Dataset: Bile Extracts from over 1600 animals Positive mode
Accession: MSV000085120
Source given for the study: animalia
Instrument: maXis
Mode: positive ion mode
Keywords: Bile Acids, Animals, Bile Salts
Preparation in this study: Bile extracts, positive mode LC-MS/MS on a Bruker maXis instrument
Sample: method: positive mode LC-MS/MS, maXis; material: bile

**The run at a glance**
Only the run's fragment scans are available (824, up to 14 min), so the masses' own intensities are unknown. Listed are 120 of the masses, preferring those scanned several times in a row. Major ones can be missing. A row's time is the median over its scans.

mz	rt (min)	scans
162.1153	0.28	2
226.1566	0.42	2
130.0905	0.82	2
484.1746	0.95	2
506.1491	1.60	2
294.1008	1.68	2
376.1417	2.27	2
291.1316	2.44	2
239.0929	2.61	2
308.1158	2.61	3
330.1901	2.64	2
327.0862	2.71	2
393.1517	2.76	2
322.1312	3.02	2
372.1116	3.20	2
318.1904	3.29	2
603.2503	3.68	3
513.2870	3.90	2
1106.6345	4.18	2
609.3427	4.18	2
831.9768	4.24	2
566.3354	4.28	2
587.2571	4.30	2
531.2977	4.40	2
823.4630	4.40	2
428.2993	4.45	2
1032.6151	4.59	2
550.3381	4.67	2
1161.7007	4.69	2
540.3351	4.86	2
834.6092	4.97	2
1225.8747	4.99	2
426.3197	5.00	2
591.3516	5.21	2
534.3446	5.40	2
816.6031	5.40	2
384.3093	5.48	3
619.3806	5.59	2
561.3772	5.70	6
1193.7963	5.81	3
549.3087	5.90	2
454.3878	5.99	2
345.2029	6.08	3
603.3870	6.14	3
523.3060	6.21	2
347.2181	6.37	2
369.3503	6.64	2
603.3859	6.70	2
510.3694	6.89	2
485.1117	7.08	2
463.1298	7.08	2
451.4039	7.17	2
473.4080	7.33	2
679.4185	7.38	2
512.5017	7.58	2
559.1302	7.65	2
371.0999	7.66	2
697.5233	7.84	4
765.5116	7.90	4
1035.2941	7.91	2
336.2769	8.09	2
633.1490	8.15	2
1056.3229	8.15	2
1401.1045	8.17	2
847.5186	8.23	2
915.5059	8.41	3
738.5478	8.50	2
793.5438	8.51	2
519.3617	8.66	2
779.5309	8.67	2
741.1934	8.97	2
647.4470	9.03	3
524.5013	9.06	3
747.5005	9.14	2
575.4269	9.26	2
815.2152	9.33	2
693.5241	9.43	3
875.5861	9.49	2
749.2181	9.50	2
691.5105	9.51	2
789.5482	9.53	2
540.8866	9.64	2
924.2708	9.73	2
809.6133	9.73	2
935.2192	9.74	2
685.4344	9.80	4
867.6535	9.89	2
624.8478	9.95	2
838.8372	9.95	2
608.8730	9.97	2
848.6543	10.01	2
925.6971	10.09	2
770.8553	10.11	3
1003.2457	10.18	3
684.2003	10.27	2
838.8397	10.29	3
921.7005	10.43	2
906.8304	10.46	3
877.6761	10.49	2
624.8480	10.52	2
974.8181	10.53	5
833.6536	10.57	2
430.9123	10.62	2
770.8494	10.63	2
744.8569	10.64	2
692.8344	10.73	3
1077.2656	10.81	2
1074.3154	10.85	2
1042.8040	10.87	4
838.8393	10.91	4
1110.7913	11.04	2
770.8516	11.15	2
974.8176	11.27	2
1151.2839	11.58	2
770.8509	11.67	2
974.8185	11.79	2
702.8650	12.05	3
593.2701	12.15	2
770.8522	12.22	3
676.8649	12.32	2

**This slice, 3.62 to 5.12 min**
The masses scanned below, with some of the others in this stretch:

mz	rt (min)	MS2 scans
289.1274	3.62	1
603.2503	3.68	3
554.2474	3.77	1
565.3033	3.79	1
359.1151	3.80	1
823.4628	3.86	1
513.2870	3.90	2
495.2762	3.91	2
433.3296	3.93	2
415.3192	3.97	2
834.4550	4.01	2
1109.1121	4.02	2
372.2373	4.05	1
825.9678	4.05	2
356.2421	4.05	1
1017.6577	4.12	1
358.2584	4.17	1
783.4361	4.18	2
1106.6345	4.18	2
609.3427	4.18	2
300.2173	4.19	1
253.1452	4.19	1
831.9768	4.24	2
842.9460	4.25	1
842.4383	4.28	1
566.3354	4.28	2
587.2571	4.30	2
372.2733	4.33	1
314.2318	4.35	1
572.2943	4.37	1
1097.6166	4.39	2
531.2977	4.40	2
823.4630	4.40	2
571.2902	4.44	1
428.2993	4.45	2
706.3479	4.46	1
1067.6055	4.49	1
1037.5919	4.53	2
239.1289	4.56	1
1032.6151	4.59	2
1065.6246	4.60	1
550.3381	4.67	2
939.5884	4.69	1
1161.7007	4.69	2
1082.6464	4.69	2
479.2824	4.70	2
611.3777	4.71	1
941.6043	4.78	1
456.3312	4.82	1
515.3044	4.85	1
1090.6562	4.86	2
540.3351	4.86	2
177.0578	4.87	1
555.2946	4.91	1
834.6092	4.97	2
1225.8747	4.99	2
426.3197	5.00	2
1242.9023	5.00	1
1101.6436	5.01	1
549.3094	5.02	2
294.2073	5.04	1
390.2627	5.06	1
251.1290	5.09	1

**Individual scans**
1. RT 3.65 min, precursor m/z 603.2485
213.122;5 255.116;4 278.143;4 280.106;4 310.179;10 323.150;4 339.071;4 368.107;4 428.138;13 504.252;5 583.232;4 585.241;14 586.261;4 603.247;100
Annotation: Neutral losses: H2O to 585.241. Formula candidates: C37H35N2O6+, score 0.62; C29H39N4O8S+, score 0.08. The first would be C37H34N2O6 as [M+H]+. If C37H35N2O6+: peaks explained: 585.241 C37H33N2O5+, 504.252 C34H34NO3+, 368.107 C27H14NO+, 323.150 C17H23O6+, 310.179 C20H24NO2+, 255.116 C20H15+, 213.122 C10H17N2O3+. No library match.

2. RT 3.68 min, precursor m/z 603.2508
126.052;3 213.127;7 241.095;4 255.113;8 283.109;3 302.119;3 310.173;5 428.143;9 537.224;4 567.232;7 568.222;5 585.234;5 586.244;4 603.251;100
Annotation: Likely formula C30H38N2O11 ([M+H]+, ion C30H39N2O11+). A better scan would help confirm this. Estimated probability 0.92.
Peak formulas, by exact mass: 213.127 C15H17O+; 255.113 C15H15N2O2+; 302.119 C20H16NO2+; 537.224 C29H33N2O8+; 567.232 C30H35N2O9+ (2 H2O lost); 568.222 C30H34NO10+ (H2O + NH3 lost); 603.251 C30H39N2O11+ precursor
Chance of each structure for C30H38N2O11 [M+H]+: COc1cc(C=CC(=O)NCCCCNC(=O)C=Cc2ccc(OC3OC(CO)C(O)C(O)C3O)c(OC)c2)ccc1O (in silico), p=0.14; something else, p=0.86

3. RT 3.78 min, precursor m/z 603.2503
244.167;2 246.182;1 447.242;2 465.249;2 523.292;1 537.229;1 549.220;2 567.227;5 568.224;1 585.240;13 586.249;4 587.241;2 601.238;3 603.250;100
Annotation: Likely formula C30H38N2O11 ([M+H]+, ion C30H39N2O11+). A better scan would help confirm this. Estimated probability 0.80.
Peak formulas, by exact mass: 537.229 C27H37O11+ (C3H2N2 lost); 549.220 C30H33N2O8+ (3 H2O lost); 585.240 C30H37N2O10+ (H2O lost); 603.250 C30H39N2O11+ precursor
Chance of each structure for C30H38N2O11 [M+H]+: COc1cc(C=CC(=O)NCCCCNC(=O)C=Cc2ccc(OC3OC(CO)C(O)C(O)C3O)c(OC)c2)ccc1O (in silico), p=0.11; something else, p=0.89

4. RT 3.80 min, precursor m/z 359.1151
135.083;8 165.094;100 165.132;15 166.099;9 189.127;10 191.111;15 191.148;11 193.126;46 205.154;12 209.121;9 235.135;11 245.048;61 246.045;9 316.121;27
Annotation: Tentatively Cc1c(C)c2c(c(C)c1OS(=O)(=O)O)CCC(C)(CCC(=O)O)O2 (C16H22O7S, [M+H]+). A better scan would help confirm this. Estimated probability 0.56.
Peak formulas, by exact mass: 135.083 C6H15OS+; 165.094 C7H17O2S+; 189.127 C13H17O+; 191.111 C9H19O2S+; 245.048 C10H13O5S+
Chance of each structure for C16H22O7S [M+H]+: Cc1c(C)c2c(c(C)c1OS(=O)(=O)O)CCC(C)(CCC(=O)O)O2, p=0.56; Cc1c(C)c(OS(=O)(=O)O)c(C)c(CCC2(C)CCC(=O)O2)c1O, p=0.07; something else, p=0.37

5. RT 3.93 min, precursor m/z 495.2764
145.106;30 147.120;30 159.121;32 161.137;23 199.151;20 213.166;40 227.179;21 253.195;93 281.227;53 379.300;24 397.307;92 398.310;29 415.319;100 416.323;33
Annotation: Likely formula C27H46O8S ([M+H-2H2O]+, ion C27H43O6S+). Estimated probability 0.79. Likely class: Steroids and steroid derivatives.
Peak formulas, by exact mass: 147.120 C8H19S+; 159.121 C9H19S+; 161.137 C9H21S+; 199.151 C12H23S+; 213.166 C13H25S+; 227.179 C17H23+; 253.195 C19H25+; 379.300 C24H43OS+; 397.307 C27H41O2+ (H2O4S lost); 415.319 C27H43O3+ (SO3 lost)
Chance of each structure for C27H46O8S [M+H-2H2O]+: CC(CCC1OCC1COS(=O)(=O)O)C1CCC2C3C(O)CC4CC(O)CCC4(C)C3CC(O)C12C (in silico), p=0.08; CC(COS(=O)(=O)O)C(=O)CCC(C)C1CCC2C3C(O)CC4CC(O)CCC4(C)C3CC(O)C12C (in silico), p=0.03; something else, p=0.89

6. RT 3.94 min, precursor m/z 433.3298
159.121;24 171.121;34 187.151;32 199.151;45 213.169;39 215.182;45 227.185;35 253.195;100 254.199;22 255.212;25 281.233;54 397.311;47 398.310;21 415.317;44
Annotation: Composition C27H45O4+; not identified further. A better scan would help confirm this. Much of the strong signal is not assigned to this ion.

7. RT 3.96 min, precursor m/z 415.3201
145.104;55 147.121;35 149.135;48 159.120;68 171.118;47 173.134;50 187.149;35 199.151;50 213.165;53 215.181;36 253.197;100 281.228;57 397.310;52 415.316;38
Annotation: Composition C27H43O3+; not identified further. A better scan would help confirm this. Much of the strong signal is not assigned to this ion.

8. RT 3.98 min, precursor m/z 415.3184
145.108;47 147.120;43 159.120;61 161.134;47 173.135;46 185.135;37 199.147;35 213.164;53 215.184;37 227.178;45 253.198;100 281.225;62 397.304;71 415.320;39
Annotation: Composition C27H43O3+; not identified further. Much of the strong signal is not assigned to this ion.

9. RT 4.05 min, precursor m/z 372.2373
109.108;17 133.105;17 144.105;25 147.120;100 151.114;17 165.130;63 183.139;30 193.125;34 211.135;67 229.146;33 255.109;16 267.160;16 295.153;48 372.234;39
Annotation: Best ion formula, uncertain: C19H34NO6+. Much of the strong signal is not assigned to this ion.

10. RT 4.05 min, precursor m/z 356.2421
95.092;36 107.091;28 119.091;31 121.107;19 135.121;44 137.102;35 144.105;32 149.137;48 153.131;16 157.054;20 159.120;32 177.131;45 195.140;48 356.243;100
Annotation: Best ion formula, uncertain: C19H34NO5+. This ion alone may not settle the call. Much of the strong signal is not assigned to this ion.

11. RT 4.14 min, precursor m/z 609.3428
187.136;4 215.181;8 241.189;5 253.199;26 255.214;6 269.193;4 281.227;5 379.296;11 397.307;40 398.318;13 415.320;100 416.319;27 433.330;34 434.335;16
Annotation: Best ion formula, uncertain: C32H50NO10+. What was isolated is the M+1 isotope of that ion. Estimated probability 0.72.

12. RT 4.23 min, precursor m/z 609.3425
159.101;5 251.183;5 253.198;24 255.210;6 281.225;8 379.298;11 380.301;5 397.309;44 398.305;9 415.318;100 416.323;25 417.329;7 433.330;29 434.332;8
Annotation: Likely formula C32H51NO11 ([M+H-H2O]+, ion C32H50NO10+). Estimated probability 0.70. Likely class: Steroids and steroid derivatives. What was isolated is the M+1 isotope of that ion.

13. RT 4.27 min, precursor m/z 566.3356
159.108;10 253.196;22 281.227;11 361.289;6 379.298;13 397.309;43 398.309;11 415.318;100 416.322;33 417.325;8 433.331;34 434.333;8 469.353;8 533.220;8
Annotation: Composition C27H52NO9S+; not identified further.

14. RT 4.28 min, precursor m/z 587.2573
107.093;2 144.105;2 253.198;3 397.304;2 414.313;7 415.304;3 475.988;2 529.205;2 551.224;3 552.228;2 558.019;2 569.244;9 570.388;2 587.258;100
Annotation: Best ion formula, uncertain: C27H48KO9S+. This ion alone may not settle the call.

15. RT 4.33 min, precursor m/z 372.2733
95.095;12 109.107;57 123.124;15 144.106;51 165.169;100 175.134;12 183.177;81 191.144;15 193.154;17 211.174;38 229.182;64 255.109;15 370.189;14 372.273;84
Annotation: No formula scored well. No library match.

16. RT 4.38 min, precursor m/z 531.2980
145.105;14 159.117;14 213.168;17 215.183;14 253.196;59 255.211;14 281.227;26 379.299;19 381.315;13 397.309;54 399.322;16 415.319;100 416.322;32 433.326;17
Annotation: Composition C27H47O8S+; not identified further. Estimated probability 0.99.
Peak formulas, by exact mass: 145.105 C8H17S+; 159.117 C12H15+; 213.168 C13H25S+; 215.183 C13H27S+; 253.196 C19H25+; 255.211 C19H27+; 281.227 C21H29+; 379.299 C24H43OS+; 381.315 C24H45OS+

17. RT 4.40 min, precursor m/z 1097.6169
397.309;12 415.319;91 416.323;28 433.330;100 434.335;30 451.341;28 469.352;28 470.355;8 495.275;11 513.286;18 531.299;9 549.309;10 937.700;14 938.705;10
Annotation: Best ion formula, uncertain: C54H97O18S2+. Estimated probability 0.69.
Peak formulas, by exact mass: 433.330 C27H45O4+

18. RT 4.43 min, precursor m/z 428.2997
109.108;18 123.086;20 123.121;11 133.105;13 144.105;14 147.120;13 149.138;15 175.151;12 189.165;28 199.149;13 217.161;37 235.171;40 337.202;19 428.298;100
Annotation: Composition C23H42NO6+; not identified further. A better scan would help confirm this.

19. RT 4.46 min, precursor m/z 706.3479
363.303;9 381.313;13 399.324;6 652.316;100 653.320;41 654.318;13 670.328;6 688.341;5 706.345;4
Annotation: Neutral losses: 3 H2O to 652.316. Formula candidates: C33H56NO13S+, score 0.17; C42H48N3O7+, score 0.16. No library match.

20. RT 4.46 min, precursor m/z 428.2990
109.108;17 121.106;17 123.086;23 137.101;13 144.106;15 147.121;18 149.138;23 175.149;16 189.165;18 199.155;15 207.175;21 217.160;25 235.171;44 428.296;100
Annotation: Composition C23H42NO6+; not identified further. A better scan would help confirm this.

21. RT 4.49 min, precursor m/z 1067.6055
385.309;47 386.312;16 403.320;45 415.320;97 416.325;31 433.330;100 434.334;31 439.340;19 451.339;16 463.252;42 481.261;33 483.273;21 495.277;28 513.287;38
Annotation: Best ion formula, uncertain: C54H97O16S2+. What was isolated is the M+2 isotope of that ion. Estimated probability 0.79.

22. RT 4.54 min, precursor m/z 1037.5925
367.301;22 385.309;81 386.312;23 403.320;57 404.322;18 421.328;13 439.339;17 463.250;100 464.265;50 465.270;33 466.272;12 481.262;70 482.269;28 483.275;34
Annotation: Composition C52H93O16S2+; not identified further. A better scan would help confirm this. Estimated probability 0.97.
Peak formulas, by exact mass: 385.309 C26H41O2+; 421.328 C26H45O4+

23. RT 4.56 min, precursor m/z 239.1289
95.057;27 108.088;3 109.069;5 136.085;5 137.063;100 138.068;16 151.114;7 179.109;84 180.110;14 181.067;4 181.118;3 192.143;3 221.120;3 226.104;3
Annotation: Best ion formula, uncertain: C13H19O4+. A better scan would help confirm this. Much of the strong signal is not assigned to this ion.

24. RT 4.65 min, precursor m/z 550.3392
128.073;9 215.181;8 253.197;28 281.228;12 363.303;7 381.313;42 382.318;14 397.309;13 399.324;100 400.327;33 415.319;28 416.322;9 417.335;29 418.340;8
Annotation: Composition C27H52NO8S+; not identified further.

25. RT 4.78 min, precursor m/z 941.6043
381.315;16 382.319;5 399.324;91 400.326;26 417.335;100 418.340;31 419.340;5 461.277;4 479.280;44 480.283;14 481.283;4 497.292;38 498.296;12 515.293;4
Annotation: Best ion formula, uncertain: C51H86N2NaO12+. This ion alone may not settle the call. Estimated probability 0.66.

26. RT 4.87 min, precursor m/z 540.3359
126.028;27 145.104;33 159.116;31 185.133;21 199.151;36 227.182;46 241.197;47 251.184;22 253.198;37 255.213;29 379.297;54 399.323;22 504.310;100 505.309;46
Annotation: Tentatively CC(CCCC(C)C1CCC2C3C(O)CC4CC(O)CCC4(C)C3CC(O)C12C)C(=O)NCCS(=O)(=O)O or a related isomer (C29H51NO7S, [M+H-H2O]+). Estimated probability 0.51.
Peak formulas, by exact mass: 145.104 C8H17S+; 159.116 C12H15+; 185.133 C14H17+; 199.151 C12H23S+; 227.182 C14H27S+; 241.197 C15H29S+; 253.198 C16H29S+; 255.213 C16H31S+; 379.297 C27H39O+; 399.323 C27H43O2+; 504.310 C29H46NO4S+ (2 H2O lost)
Chance of each structure for C29H51NO7S [M+H-H2O]+: CC(CCCC(C)C1CCC2C3C(O)CC4CC(O)CCC4(C)C3CC(O)C12C)C(=O)NCCS(=O)(=O)O, p=0.36; something else, p=0.64

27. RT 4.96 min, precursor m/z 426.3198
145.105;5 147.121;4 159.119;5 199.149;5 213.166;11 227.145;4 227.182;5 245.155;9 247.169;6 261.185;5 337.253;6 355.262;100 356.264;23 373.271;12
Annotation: Likely formula C24H40O5 ([M+NH4]+, ion C24H44NO5+). A better scan would help confirm this. Estimated probability 0.84.
Peak formulas, by exact mass: 199.149 C15H19+; 337.253 C24H33O+; 355.262 C24H35O2+; 373.271 C24H37O3+ (2 H2O + NH3 lost)
Chance of each structure for C24H40O5 [M+NH4]+: Muricholic acid, CC(CCC(=O)O)C1CCC2C3C(O)C(O)C4CC(O)CCC4(C)C3CCC12C, p=0.25; cholic acid, CC(CCC(=O)O)C1CCC2C3C(O)CC4CC(O)CCC4(C)C3CC(O)C12C, p=0.12; CC(CCC(=O)O)C1CC(O)C2C3CCC4CC(O)CCC4(C)C3C(O)CC12C, p=0.04; something else, p=0.59

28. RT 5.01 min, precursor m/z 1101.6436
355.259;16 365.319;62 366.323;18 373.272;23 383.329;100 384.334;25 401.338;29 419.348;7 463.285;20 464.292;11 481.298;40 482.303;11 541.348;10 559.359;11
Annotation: Likely formula C29H49NO6S ([2M+Na]+, ion C58H98N2NaO12S2+). This ion alone may not settle the call. Estimated probability 0.86.

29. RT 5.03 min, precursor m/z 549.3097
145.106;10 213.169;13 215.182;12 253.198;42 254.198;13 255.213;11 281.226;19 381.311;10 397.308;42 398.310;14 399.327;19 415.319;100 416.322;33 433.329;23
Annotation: Likely formula C27H48O9S ([M+H]+, ion C27H49O9S+). Much of the strong signal is not assigned to this ion.

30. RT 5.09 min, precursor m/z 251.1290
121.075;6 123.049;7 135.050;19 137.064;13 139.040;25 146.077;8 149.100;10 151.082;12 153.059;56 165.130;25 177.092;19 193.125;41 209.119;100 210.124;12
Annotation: Neutral losses: C2H2O to 209.119, C3H2O3 to 165.130. Formula candidates: C11H23O4S+, score 0.10. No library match.

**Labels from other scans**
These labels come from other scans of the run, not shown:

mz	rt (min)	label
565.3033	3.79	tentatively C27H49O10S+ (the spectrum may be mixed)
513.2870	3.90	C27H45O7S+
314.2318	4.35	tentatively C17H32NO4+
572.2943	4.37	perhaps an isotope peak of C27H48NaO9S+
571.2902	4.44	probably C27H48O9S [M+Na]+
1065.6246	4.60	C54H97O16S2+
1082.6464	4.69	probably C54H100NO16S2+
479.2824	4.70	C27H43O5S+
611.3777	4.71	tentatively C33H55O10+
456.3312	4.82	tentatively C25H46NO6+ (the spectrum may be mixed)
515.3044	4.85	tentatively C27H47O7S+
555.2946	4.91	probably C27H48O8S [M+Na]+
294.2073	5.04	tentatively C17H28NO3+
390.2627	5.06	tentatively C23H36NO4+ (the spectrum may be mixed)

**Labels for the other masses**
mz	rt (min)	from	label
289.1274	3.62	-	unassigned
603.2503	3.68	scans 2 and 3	probably C30H38N2O11 [M+H]+
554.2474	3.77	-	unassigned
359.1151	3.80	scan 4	tentatively Cc1c(C)c2c(c(C)c1OS(=O)(=O)O)CCC(C)(CCC(=O)O)O2, C16H22O7S [M+H]+
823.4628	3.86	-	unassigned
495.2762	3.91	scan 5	probably C27H46O8S [M+H-2H2O]+
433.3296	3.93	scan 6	probably C27H45O4+ (the spectrum may be mixed)
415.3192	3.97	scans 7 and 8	probably C27H43O3+ (the spectrum may be mixed)
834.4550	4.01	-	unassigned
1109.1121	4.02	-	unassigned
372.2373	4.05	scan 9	tentatively C19H34NO6+ (the spectrum may be mixed)
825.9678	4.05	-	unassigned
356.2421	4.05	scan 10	tentatively C19H34NO5+ (the spectrum may be mixed)
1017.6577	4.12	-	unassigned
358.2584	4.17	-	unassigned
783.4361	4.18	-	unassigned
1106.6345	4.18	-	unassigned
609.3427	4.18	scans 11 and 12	perhaps an isotope peak of C32H50NO10+
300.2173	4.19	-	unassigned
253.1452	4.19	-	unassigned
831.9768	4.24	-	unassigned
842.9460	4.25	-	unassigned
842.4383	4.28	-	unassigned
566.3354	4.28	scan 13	probably C27H52NO9S+
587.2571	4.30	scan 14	tentatively C27H48KO9S+
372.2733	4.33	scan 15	unassigned
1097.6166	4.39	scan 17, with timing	probably [2M+H]+ of the molecule that gives 571.2902 (C27H48O9S)
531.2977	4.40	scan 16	C27H47O8S+
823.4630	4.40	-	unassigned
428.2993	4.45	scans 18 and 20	probably C23H42NO6+
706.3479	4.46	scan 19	unassigned
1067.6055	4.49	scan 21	perhaps an isotope peak of C54H97O16S2+
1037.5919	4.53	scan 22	probably C52H93O16S2+
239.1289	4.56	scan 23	tentatively C13H19O4+ (the spectrum may be mixed)
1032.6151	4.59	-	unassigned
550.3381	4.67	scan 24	probably C27H52NO8S+
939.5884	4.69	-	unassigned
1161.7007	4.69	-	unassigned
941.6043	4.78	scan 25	tentatively C51H86N2NaO12+
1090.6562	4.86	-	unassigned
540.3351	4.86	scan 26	tentatively CC(CCCC(C)C1CCC2C3C(O)CC4CC(O)CCC4(C)C3CC(O)C12C)C(=O)NCCS(=O)(=O)O or an isomer, C29H51NO7S [M+H-H2O]+
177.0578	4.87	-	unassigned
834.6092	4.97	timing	probably [2M+NH4]+ of the molecule that gives 426.3197 (C24H40O5)
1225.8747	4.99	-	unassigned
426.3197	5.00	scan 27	probably C24H40O5 [M+NH4]+
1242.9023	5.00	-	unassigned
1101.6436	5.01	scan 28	probably C29H49NO6S [2M+Na]+
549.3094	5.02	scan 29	probably C27H48O9S [M+H]+ (the spectrum may be mixed)
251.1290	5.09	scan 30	unassigned

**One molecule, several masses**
- At 4.44 min, 2 masses probably come from one molecule, C27H48O9S: 571.2902 [M+Na]+ and 1097.6166 [2M+H]+.
- At 5.00 min, 2 masses probably come from one molecule, C24H40O5: 426.3197 [M+NH4]+ and 834.6092 [2M+NH4]+.